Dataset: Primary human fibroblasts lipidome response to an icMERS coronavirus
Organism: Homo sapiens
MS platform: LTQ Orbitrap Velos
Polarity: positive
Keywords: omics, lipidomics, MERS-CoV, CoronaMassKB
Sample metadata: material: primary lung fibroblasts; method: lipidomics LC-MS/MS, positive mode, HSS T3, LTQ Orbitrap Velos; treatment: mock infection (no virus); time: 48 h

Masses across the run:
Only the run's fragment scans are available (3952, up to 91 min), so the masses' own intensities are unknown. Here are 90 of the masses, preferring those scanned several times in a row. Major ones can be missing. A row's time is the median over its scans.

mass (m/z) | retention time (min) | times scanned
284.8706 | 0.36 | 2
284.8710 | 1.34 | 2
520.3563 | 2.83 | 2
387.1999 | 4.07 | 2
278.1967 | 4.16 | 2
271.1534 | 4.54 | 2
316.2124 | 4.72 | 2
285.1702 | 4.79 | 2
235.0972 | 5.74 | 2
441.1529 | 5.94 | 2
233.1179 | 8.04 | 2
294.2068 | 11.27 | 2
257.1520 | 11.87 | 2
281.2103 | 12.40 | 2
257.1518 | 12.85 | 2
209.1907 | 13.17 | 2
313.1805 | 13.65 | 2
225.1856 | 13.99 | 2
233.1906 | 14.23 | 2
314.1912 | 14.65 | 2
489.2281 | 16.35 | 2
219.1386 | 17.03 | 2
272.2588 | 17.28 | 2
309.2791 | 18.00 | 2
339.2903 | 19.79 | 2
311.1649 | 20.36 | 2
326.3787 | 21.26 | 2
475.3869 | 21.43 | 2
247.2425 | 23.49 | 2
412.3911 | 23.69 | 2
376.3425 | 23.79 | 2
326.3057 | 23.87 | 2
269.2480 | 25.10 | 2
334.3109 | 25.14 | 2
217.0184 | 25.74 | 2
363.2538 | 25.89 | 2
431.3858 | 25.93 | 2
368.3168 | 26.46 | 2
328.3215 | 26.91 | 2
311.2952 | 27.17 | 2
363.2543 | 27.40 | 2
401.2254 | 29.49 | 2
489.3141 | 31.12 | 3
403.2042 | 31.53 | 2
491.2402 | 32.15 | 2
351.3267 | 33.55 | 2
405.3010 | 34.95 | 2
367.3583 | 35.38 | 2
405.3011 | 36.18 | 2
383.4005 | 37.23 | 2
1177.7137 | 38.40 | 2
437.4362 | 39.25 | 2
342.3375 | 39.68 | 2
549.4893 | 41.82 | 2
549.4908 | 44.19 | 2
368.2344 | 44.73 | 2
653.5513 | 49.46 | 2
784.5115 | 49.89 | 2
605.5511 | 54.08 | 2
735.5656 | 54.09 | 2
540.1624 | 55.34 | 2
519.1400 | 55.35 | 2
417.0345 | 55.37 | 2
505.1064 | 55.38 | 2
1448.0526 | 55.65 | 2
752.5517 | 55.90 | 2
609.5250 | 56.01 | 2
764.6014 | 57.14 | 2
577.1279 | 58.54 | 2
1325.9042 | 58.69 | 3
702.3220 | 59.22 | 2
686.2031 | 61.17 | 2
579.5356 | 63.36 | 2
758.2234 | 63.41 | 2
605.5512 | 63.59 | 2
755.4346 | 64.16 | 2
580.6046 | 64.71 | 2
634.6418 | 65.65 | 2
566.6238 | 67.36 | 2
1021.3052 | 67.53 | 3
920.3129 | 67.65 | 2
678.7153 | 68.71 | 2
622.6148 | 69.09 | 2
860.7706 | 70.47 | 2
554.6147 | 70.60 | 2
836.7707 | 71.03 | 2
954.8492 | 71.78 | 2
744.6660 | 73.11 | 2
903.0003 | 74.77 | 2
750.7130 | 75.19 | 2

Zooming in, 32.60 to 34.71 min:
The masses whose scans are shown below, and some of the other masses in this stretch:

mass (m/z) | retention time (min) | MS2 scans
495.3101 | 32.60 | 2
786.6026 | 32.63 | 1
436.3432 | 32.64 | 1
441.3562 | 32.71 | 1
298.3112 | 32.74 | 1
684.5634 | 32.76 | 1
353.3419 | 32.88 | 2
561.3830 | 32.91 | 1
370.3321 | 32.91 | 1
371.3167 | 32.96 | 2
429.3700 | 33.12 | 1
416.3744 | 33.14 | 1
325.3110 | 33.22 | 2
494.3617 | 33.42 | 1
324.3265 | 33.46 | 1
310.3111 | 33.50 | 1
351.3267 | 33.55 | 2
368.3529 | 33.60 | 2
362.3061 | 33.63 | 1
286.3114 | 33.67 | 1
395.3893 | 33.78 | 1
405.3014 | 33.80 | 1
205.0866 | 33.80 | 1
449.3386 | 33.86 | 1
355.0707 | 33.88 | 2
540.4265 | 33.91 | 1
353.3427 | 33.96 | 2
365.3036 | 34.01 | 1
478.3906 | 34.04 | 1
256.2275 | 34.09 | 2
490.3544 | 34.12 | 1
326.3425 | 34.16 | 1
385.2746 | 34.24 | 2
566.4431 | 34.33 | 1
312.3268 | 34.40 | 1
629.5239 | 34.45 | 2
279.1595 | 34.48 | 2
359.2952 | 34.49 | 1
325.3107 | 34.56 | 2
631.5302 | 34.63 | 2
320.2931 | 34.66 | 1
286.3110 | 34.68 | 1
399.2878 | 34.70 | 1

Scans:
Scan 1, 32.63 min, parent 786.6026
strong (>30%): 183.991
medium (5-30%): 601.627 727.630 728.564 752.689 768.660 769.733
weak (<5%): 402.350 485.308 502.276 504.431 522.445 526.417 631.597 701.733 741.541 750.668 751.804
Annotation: Ion formula probably C44H85NO8P+.

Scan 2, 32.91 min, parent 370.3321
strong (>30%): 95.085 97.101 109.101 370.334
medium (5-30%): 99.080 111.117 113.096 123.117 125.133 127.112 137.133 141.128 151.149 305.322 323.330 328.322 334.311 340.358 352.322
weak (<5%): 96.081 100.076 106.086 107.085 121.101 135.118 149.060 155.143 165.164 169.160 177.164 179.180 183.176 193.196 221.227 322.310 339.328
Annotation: Ion C22H44NO3+, likely [M+H]+ of C22H43NO3; structure open. Estimated probability 0.95.
Assigned peaks: 370.334: C22H44NO3+ (precursor); 352.322: C22H42NO2+ loss of H2O; 334.311: C22H40NO+ loss of 2 H2O; 328.322: C20H42NO2+ loss of C2H2O; 221.227: C16H29+; 193.196: C14H25+; 179.180: C13H23+; 177.164: C13H21+; 165.164: C12H21+; 155.143: C10H19O+; 151.149: C11H19+; 141.128: C9H17O+; 137.133: C10H17+; 135.118: C10H15+; 127.112: C8H15O+; 125.133: C9H17+; 123.117: C9H15+; 121.101: C9H13+; 113.096: C7H13O+; 111.117: C8H15+; 109.101: C8H13+; 107.085: C8H11+; 106.086: C4H12NO2+; 100.076: C5H10NO+; 99.080: C6H11O+; 97.101: C7H13+; 96.081: C6H10N+; 95.085: C7H11+

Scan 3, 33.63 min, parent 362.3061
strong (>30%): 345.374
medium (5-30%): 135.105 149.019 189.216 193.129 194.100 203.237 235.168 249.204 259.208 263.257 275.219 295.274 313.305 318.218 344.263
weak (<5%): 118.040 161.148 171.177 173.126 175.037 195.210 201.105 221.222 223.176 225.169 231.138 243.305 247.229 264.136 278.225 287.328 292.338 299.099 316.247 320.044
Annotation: Ion formula probably C23H40NO2+. Some main peaks are unassigned, so the spectrum may be mixed.

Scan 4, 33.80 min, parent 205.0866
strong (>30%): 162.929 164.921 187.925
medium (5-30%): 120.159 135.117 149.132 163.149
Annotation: Likely inorganic or metal-containing ion. A better scan would help confirm this. Estimated probability 0.78.

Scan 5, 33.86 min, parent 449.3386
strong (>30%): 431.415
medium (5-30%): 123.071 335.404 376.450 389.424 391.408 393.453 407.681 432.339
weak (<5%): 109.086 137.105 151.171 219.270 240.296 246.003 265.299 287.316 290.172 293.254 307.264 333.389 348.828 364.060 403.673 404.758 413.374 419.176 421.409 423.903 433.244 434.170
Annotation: Ion formula probably C26H45N2O4+. A better scan would help confirm this. Some main peaks are unassigned, so the spectrum may be mixed.

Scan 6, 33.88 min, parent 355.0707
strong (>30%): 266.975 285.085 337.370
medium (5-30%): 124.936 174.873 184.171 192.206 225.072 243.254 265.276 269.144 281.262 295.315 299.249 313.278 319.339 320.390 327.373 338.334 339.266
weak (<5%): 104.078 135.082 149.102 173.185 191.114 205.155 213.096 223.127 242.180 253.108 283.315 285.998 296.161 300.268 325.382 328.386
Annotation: Likely siloxane background ion. A better scan would help confirm this. Estimated probability 0.93.

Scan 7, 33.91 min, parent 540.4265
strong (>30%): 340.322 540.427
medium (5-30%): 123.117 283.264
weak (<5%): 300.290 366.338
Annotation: The ion is C31H58NO6+. Estimated probability 0.99. Likely class: Fatty Acyls.
Assigned peaks: 540.427: C31H58NO6+ (precursor); 366.338: C23H44NO2+; 340.322: C21H42NO2+; 300.290: C18H38NO2+; 283.264: C18H35O2+; 123.117: C9H15+

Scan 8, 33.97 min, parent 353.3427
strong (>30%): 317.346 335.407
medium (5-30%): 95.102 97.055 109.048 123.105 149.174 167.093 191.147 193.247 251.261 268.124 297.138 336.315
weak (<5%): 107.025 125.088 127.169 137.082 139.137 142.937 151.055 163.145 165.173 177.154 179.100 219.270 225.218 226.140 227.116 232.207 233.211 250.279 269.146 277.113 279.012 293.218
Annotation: The ion is C23H45O2+. A better scan would help confirm this. Some main peaks are unassigned, so the spectrum may be mixed.

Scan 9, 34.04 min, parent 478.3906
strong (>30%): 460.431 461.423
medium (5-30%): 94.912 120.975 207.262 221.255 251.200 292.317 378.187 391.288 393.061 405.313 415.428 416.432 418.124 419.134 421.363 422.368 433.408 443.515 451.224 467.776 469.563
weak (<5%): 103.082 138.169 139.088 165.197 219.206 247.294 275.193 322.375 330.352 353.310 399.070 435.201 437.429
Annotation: Ion formula probably C29H52NO4+. A better scan would help confirm this. Some main peaks are unassigned, so the spectrum may be mixed.

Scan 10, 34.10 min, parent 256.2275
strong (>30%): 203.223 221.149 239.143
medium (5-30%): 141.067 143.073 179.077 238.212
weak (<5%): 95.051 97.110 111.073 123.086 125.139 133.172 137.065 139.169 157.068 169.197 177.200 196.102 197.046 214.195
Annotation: Ion formula probably C15H30NO2+. Some main peaks are unassigned, so the spectrum may be mixed.

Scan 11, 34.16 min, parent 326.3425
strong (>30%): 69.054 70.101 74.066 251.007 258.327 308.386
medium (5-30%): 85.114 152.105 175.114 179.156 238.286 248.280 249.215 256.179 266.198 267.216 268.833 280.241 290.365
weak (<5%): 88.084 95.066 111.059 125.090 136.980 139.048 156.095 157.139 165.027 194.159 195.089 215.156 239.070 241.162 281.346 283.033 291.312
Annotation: Ion formula probably C21H44NO+. A better scan would help confirm this. Some main peaks are unassigned, so the spectrum may be mixed.

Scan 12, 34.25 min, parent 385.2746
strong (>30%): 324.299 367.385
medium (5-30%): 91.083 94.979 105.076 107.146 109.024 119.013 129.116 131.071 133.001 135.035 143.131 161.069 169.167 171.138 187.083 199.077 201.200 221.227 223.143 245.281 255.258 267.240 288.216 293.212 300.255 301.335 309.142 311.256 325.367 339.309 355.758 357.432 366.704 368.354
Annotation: Ion formula probably C25H37O3+. Some main peaks are unassigned, so the spectrum may be mixed.

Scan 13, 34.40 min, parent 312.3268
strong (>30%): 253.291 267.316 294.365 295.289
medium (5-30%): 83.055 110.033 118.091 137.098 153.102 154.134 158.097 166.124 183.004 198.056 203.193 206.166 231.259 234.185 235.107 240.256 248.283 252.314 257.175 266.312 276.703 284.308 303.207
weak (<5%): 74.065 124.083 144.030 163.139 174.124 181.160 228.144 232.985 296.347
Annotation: Ion formula probably C20H42NO+. Some main peaks are unassigned, so the spectrum may be mixed.

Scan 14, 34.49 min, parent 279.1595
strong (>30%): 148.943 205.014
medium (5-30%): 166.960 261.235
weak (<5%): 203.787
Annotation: The ion is C16H23O4+. A better scan would help confirm this. Some main peaks are unassigned, so the spectrum may be mixed.

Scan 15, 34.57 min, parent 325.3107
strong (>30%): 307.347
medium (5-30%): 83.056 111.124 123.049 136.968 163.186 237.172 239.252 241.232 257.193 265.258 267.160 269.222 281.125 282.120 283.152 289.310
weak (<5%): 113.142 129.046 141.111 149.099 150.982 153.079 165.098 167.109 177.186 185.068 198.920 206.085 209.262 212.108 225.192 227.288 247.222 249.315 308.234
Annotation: The ion is C21H41O2+. A better scan would help confirm this. Some main peaks are unassigned, so the spectrum may be mixed.

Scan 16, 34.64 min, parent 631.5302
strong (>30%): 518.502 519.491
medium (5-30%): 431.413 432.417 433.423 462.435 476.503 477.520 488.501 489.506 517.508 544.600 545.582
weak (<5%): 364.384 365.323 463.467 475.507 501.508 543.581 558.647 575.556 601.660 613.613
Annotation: Likely inorganic or metal-containing ion. Estimated probability 0.65.

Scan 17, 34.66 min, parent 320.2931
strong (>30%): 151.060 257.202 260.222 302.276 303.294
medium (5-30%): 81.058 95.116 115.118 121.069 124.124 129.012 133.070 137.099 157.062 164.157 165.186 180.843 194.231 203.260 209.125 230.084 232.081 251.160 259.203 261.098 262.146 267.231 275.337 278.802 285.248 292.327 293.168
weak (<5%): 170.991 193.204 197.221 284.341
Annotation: Ion formula probably C19H39NNaO+. This ion alone may not settle the call. Some main peaks are unassigned, so the spectrum may be mixed.

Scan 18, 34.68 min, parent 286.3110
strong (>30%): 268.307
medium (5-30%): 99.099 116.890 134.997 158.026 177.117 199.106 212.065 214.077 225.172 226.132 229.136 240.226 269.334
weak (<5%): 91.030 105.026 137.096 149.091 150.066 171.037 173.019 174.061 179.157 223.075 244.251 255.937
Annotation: Ion formula probably C18H40NO+. Some main peaks are unassigned, so the spectrum may be mixed.

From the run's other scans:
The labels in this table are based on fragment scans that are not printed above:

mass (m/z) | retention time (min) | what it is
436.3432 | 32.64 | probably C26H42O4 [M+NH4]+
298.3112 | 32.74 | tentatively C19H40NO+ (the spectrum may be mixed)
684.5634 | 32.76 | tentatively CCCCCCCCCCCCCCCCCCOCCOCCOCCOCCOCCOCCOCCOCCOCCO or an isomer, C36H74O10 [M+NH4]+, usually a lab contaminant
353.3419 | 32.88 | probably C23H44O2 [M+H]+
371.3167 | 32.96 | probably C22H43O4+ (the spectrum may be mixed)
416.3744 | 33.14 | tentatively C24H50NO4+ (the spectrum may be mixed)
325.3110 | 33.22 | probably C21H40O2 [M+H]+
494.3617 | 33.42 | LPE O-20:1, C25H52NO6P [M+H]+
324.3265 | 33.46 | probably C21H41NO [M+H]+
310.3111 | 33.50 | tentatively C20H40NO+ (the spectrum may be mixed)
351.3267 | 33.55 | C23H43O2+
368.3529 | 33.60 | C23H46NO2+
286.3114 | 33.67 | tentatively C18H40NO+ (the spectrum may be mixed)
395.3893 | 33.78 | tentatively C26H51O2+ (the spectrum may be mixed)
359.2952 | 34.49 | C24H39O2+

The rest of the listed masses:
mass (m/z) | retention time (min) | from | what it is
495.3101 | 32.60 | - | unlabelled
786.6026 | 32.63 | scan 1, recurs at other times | tentatively C44H85NO8P+ (perhaps background, or a peak's tail)
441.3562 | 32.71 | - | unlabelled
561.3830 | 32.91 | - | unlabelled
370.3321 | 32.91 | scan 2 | probably C22H43NO3 [M+H]+
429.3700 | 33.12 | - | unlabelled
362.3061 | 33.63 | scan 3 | tentatively C23H40NO2+ (the spectrum may be mixed)
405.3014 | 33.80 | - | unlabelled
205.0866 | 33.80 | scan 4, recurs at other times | probably an inorganic or metal-containing ion (perhaps background, or a peak's tail)
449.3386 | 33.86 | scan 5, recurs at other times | tentatively C26H45N2O4+ (the spectrum may be mixed) (perhaps background, or a peak's tail)
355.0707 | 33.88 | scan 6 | probably a siloxane background ion
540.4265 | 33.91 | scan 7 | C31H58NO6+
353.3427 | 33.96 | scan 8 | probably C23H45O2+ (the spectrum may be mixed)
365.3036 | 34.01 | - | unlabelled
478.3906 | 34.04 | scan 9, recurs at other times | tentatively C29H52NO4+ (the spectrum may be mixed) (perhaps background, or a peak's tail)
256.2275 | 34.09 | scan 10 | tentatively C15H30NO2+ (the spectrum may be mixed)
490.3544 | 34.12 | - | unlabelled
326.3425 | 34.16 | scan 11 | tentatively C21H44NO+ (the spectrum may be mixed)
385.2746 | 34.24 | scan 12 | tentatively C25H37O3+ (the spectrum may be mixed)
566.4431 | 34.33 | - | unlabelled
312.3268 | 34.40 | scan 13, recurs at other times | tentatively C20H42NO+ (the spectrum may be mixed) (perhaps background, or a peak's tail)
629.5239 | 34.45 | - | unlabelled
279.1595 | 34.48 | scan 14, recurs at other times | probably C16H23O4+ (the spectrum may be mixed) (perhaps background, or a peak's tail)
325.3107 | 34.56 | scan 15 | probably C21H41O2+ (the spectrum may be mixed)
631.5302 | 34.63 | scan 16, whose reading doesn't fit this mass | unlabelled
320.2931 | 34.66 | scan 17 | tentatively C19H39NNaO+ (the spectrum may be mixed)
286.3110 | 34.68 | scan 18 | tentatively C18H40NO+ (the spectrum may be mixed)
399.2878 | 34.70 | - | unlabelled